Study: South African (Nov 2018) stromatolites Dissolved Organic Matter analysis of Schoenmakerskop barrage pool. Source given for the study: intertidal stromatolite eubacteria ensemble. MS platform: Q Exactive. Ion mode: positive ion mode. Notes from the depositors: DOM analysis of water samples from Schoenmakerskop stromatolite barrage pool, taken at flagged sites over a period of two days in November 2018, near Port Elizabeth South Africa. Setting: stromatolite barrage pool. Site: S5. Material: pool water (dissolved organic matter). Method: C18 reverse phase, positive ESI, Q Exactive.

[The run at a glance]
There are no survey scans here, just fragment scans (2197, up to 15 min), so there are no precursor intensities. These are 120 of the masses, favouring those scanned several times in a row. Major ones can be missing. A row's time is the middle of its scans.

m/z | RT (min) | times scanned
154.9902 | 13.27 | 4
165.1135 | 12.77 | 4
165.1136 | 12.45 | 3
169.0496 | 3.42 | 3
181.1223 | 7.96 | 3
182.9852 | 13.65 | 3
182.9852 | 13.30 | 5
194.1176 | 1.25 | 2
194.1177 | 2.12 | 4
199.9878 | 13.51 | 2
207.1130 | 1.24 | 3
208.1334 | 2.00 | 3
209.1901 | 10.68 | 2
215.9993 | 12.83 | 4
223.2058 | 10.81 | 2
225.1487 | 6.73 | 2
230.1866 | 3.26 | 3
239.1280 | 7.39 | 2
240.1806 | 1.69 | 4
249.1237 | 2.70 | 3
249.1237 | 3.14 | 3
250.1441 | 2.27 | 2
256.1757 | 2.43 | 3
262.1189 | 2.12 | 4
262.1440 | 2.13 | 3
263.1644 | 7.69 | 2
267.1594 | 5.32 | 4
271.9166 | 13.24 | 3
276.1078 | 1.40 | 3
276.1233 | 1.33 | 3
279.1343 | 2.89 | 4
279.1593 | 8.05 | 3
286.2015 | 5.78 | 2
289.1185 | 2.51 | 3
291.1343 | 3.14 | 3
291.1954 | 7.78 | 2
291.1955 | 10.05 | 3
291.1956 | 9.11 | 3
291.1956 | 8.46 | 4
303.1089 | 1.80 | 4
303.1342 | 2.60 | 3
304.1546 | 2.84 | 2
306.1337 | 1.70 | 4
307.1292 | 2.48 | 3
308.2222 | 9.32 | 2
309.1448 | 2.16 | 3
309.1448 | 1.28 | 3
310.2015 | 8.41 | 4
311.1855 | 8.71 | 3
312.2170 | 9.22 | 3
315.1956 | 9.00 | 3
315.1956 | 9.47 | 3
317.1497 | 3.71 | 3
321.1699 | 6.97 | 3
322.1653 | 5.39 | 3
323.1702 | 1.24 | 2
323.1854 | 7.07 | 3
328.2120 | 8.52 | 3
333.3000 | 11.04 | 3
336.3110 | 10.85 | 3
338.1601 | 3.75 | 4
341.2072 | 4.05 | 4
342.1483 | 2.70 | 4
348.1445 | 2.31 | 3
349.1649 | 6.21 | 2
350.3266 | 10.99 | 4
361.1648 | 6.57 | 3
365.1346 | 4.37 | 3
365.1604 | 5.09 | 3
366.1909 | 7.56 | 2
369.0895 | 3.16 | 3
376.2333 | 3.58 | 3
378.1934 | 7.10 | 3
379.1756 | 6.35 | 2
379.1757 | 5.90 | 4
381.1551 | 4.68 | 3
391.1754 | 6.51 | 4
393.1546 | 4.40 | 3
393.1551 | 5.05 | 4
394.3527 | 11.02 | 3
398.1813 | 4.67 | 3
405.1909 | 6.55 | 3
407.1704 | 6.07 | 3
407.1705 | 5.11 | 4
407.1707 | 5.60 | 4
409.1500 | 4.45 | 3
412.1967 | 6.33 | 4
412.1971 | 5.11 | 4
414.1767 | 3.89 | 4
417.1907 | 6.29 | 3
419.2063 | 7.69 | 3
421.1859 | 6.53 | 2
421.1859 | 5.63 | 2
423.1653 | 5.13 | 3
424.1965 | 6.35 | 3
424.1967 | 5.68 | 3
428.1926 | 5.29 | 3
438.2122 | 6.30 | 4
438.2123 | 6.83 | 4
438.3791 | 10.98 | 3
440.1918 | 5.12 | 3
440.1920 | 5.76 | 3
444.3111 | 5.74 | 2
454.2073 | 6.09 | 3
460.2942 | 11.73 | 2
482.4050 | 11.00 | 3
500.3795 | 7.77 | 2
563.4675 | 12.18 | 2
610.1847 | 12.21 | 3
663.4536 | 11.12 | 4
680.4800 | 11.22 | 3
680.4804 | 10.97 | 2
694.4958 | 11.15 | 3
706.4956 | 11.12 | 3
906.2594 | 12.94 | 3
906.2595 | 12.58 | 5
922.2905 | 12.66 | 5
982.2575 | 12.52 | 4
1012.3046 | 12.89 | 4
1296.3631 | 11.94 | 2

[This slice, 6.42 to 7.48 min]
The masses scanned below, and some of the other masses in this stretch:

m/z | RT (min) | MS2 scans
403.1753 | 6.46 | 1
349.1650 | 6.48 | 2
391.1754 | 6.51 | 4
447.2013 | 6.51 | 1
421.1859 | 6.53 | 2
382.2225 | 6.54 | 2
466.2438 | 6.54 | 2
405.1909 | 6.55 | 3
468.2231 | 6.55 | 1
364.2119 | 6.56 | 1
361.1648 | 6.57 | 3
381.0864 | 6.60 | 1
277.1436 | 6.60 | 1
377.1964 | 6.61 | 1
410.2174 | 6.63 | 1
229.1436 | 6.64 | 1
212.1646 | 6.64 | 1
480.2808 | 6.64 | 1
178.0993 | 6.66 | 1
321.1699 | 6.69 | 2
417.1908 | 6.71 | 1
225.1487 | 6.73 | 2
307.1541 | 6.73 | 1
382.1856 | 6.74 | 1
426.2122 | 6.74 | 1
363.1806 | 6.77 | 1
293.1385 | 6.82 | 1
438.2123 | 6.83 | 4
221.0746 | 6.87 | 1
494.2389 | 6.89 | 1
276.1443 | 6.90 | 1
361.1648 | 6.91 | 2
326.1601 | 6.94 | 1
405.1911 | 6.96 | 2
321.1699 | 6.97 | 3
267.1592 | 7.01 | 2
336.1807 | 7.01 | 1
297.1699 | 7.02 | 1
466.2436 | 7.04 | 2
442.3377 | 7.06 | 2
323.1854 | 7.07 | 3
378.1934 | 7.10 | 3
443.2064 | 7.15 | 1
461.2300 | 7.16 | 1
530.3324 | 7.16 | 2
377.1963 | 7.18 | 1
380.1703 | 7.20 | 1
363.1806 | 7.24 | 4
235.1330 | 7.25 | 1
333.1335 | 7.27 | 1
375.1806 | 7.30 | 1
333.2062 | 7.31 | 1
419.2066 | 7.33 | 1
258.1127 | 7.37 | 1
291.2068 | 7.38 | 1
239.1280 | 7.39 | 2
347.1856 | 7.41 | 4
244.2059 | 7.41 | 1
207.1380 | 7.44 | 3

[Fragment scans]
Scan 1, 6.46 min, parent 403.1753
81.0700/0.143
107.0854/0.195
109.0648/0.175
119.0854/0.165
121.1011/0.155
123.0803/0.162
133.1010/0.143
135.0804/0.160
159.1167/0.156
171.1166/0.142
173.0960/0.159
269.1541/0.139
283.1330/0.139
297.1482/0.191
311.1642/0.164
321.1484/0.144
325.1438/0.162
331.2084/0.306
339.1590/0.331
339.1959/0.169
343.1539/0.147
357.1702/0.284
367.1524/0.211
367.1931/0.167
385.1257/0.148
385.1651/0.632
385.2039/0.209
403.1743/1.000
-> The ion is C22H27O7+.

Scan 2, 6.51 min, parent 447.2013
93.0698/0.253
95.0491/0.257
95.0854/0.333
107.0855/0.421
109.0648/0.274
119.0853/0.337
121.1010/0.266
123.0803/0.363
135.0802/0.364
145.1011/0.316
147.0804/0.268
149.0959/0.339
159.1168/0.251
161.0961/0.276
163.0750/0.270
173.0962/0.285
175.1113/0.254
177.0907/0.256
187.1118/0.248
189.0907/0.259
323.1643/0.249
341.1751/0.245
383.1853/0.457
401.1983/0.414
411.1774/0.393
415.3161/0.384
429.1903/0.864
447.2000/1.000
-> Ion C24H31O8+, likely [M+H]+ of C24H30O8; structure open.

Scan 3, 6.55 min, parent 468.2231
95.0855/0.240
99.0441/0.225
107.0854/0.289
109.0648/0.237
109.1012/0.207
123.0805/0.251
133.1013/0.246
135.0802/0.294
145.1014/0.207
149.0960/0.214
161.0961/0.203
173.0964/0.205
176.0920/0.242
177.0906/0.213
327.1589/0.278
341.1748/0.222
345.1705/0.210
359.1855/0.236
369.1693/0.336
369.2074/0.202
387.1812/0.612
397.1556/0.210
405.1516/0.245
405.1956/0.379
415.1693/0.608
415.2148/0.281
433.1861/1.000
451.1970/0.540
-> The ion is C23H34NO9+.

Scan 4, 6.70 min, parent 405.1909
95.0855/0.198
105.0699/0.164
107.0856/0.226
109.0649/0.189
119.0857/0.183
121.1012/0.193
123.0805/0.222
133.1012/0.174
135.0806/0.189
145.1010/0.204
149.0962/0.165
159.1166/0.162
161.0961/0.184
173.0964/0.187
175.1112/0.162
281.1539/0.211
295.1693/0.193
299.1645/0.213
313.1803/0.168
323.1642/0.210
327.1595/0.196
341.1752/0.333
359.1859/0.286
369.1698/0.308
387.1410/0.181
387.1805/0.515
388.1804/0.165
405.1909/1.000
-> Fragment formulas: 387.1805 C22H27O6+, 341.1752 C21H25O4+. Ion C22H29O7+, likely [M+H]+ of C22H28O7; structure open.

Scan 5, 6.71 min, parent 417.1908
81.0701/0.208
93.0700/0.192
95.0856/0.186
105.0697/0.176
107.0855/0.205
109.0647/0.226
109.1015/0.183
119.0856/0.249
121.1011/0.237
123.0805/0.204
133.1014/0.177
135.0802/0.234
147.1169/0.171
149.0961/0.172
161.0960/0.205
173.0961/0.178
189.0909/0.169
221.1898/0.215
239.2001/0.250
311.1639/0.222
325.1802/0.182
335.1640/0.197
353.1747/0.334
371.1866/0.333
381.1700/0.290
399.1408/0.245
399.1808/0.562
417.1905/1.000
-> Peaks explained: 399.1808 C23H27O6+, 381.1700 C23H25O5+, 353.1747 C22H25O4+, 119.0856 C9H11+. The ion is C23H29O7+.

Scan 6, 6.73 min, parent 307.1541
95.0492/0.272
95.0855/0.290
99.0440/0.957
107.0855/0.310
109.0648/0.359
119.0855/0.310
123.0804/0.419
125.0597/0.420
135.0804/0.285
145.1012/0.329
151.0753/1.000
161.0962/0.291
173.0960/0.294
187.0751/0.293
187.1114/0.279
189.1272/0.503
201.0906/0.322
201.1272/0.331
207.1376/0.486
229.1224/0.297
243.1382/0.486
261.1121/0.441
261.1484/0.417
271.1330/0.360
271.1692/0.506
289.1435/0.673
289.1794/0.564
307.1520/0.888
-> Ion C17H23O5+, likely [M+H]+ of C17H22O5; structure open.

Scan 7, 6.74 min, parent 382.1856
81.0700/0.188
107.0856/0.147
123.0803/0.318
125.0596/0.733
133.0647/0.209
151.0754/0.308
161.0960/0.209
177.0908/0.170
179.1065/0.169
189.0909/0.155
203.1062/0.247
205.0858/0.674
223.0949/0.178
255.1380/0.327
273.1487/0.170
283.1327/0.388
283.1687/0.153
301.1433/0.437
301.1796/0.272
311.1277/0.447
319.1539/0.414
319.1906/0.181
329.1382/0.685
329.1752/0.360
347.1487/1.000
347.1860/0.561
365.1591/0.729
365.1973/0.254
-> Peaks explained: 365.1591 C19H25O7+, 347.1487 C19H23O6+, 329.1382 C19H21O5+, 311.1277 C19H19O4+, 205.0858 C12H13O3+, 125.0596 C7H9O2+. Ion C19H28NO7+, likely [M+NH4]+ of C19H24O7; structure open.

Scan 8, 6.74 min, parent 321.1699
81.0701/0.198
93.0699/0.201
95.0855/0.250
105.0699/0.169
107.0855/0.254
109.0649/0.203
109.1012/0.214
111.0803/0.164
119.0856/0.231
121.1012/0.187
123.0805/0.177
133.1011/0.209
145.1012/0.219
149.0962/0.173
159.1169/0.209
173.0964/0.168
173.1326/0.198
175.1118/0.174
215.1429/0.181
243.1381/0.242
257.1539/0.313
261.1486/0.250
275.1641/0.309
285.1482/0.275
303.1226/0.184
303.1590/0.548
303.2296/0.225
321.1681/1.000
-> Assigned ions: 303.1590 C18H23O4+, 257.1539 C17H21O2+. Ion C18H25O5+, likely [M+H]+ of C18H24O5; structure open.

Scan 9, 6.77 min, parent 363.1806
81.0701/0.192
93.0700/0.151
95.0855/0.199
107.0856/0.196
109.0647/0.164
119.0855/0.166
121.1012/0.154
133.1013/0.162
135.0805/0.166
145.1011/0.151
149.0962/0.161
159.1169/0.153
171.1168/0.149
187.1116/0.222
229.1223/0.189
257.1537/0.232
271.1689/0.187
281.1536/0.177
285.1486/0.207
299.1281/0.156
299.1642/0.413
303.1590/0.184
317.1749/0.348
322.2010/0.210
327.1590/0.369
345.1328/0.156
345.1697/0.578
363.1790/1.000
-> The ion is C20H27O6+.

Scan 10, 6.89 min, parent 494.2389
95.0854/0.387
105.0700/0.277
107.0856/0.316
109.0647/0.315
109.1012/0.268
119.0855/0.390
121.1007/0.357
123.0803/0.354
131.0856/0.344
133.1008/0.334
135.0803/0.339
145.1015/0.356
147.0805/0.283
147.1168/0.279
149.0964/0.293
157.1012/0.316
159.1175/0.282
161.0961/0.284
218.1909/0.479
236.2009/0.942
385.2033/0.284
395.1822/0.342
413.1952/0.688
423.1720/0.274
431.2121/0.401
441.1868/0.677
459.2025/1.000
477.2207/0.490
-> The ion is C25H36NO9+.

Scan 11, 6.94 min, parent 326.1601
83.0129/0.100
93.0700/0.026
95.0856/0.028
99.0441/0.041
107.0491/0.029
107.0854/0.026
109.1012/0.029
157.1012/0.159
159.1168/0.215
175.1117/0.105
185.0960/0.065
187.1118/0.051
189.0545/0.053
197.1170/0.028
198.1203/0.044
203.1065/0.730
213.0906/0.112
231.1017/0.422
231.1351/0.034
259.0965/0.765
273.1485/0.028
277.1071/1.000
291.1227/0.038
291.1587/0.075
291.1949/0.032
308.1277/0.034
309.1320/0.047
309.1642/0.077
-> Ion C16H24NO6+, likely [M+NH4]+ of C16H20O6; structure open.
Structure candidates for C16H20O6 [M+NH4]+, most likely first: COC1OC(=O)CC2C3CCCC4(C)C(=O)OC(C34)C3OC123, p=0.23; COC1OC(=O)C=C2C3CCCC4(C)C(=O)OC(C(O)C21)C34, p=0.03; none of these, p=0.74

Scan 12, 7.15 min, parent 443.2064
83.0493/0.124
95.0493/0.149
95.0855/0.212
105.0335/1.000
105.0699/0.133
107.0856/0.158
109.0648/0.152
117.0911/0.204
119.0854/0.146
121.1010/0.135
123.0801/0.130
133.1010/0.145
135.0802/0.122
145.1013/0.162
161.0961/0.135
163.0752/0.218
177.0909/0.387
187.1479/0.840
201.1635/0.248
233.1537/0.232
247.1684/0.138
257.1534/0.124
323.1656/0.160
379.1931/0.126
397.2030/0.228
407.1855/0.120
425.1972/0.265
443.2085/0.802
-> Peaks explained: 201.1635 C15H21+, 187.1479 C14H19+, 177.0909 C11H13O2+, 105.0335 C7H5O+. The ion is C25H31O7+.

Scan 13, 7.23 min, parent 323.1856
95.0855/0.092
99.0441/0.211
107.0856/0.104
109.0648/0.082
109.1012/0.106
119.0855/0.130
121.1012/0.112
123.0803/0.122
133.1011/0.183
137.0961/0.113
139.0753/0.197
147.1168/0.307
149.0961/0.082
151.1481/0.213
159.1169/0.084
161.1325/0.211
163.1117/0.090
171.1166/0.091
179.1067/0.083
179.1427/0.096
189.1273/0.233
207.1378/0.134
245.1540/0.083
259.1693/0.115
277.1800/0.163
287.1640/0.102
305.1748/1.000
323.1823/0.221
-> Fragment formulas: 305.1748 C18H25O4+, 189.1273 C13H17O+, 147.1168 C11H15+. The ion is C18H27O5+.

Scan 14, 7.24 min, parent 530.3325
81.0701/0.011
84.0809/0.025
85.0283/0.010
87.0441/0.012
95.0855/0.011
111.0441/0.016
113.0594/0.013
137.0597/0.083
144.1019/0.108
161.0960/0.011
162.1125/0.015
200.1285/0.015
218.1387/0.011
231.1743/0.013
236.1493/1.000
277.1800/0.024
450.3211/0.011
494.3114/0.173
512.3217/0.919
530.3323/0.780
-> Assigned product ions: 512.3217 C27H46NO8+, 494.3114 C27H44NO7+, 236.1493 C10H22NO5+. Best ion formula, uncertain: C27H48NO9+.

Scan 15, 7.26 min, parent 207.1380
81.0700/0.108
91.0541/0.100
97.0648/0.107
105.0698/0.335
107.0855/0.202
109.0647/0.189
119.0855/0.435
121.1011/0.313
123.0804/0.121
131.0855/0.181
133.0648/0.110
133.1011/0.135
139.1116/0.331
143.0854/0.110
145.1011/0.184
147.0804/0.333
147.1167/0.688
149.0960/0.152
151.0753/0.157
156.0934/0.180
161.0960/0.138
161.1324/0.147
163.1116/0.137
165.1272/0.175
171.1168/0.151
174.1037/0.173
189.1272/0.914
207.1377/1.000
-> The ion is C13H19O2+. May be an in-source fragment.

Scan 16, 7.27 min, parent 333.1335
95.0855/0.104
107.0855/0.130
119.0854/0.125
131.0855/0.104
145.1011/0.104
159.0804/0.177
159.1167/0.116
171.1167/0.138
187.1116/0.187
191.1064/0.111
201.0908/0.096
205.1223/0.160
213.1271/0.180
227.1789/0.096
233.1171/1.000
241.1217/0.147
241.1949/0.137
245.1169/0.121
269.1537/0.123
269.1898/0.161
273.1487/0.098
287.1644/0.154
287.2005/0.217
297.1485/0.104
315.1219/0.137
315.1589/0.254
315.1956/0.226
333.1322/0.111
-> Best ion formula, uncertain: C18H21O6+.

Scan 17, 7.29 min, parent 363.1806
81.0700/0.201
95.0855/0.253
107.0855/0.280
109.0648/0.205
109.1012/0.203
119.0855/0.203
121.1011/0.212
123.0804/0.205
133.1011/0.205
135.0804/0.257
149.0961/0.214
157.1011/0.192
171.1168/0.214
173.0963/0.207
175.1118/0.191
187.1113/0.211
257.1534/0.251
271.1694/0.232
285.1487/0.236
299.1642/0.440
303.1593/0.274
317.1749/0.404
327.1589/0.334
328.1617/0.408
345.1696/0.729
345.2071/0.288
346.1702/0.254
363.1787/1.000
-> Fragment formulas: 345.1696 C20H25O5+, 327.1589 C20H23O4+, 317.1749 C19H25O4+, 303.1593 C18H23O4+, 299.1642 C19H23O3+, 107.0855 C8H11+. Ion C20H27O6+, likely [M+H]+ of C20H26O6; structure open.

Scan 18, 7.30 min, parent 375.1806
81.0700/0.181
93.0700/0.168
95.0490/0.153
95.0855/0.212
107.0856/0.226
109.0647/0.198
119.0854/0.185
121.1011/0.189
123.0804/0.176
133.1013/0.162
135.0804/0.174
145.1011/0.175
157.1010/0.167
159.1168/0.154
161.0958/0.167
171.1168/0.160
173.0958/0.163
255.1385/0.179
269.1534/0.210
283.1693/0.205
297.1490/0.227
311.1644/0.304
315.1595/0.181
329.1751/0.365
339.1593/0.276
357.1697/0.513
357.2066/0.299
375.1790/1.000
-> The ion is C21H27O6+.

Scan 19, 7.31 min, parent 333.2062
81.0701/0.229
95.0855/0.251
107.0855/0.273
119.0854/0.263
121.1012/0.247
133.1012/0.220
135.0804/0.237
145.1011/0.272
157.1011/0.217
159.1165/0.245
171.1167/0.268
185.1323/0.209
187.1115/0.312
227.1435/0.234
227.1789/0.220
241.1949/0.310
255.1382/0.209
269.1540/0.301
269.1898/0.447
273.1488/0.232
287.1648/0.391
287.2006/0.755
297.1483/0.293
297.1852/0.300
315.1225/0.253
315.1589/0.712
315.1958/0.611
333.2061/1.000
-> The ion is C20H29O4+.

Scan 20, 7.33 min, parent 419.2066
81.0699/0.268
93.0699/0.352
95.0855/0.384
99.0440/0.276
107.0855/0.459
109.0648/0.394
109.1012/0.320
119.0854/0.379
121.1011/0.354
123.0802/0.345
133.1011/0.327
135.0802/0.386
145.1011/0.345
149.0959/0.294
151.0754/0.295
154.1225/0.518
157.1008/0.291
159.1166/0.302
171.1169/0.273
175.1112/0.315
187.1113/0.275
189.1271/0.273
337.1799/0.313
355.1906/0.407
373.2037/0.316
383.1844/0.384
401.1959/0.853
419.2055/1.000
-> Assigned ions: 401.1959 C23H29O6+, 355.1906 C22H27O4+, 135.0802 C9H11O+, 109.0648 C7H9O+, 107.0855 C8H11+, 95.0855 C7H11+. The ion is C23H31O7+.

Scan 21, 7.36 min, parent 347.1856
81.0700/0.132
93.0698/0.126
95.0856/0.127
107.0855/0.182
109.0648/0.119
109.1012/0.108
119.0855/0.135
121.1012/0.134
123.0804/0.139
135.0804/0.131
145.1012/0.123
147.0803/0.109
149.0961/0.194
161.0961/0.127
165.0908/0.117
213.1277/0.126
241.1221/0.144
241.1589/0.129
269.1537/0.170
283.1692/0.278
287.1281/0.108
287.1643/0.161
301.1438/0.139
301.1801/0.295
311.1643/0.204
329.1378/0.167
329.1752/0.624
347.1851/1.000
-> The ion is C20H27O5+.

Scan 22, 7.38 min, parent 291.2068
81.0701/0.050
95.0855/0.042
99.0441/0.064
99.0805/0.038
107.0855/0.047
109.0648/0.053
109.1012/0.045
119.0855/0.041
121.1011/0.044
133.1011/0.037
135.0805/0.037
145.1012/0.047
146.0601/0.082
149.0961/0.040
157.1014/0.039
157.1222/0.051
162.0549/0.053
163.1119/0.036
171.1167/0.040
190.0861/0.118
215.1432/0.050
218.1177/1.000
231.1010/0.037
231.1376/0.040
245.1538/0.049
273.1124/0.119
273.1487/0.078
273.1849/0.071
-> The ion is C17H27N2O2+.

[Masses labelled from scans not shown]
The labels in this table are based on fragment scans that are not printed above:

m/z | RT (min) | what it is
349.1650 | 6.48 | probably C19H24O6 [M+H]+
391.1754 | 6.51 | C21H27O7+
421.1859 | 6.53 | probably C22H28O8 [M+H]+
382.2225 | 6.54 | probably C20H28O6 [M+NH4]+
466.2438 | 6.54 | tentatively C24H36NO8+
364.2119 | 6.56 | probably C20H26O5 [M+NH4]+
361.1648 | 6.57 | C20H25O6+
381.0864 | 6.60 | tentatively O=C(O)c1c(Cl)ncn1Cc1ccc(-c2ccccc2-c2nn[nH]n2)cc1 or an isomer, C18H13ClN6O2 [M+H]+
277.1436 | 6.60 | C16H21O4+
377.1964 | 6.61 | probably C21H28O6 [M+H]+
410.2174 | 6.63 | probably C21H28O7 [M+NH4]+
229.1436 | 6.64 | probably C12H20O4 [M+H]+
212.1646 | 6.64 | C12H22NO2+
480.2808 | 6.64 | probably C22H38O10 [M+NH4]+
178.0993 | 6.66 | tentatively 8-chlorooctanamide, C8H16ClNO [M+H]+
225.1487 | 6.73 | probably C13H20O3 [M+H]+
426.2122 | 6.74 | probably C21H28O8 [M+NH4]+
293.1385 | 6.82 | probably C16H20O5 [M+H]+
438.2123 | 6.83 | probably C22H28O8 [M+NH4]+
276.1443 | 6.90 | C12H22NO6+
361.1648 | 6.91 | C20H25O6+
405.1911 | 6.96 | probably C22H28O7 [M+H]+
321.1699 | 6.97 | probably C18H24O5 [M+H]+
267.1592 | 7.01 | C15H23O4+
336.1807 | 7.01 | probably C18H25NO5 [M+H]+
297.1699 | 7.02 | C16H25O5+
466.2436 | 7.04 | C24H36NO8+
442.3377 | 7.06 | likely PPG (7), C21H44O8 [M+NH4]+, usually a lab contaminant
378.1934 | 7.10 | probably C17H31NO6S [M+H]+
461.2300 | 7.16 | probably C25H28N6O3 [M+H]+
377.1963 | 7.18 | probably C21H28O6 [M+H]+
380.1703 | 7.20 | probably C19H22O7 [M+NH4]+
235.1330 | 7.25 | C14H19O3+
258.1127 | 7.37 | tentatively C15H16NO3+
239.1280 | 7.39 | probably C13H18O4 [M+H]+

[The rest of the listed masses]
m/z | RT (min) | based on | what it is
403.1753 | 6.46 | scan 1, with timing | probably [M+H-H2O]+ of the molecule that gives 421.1859 (C22H28O8)
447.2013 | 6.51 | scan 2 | probably C24H30O8 [M+H]+
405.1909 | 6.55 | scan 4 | probably C22H28O7 [M+H]+
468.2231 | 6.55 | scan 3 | C23H34NO9+
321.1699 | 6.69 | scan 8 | probably C18H24O5 [M+H]+
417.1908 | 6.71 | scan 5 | C23H29O7+
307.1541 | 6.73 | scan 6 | probably C17H22O5 [M+H]+
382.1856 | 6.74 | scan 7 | probably C19H24O7 [M+NH4]+
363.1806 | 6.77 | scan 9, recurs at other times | C20H27O6+ (perhaps background, or a peak's tail)
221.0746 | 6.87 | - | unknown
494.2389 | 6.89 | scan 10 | C25H36NO9+
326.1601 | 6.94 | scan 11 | probably C16H20O6 [M+NH4]+
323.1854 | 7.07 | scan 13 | C18H27O5+
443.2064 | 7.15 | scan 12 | C25H31O7+
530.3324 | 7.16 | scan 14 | tentatively C27H48NO9+
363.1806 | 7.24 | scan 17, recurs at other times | probably C20H26O6 [M+H]+ (perhaps background, or a peak's tail)
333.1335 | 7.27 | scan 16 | tentatively C18H21O6+
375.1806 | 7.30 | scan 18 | C21H27O6+
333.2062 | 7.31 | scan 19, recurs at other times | C20H29O4+ (perhaps background, or a peak's tail)
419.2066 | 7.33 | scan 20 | C23H31O7+
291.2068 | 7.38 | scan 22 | C17H27N2O2+
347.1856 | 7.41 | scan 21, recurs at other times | C20H27O5+ (perhaps background, or a peak's tail)
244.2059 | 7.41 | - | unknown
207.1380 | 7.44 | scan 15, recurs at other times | C13H19O2+ (perhaps background, or a peak's tail)

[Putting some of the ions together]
- At 6.53 min, 2 masses probably come from one molecule, C22H28O8: 421.1859 [M+H]+ and 403.1753 [M+H-H2O]+.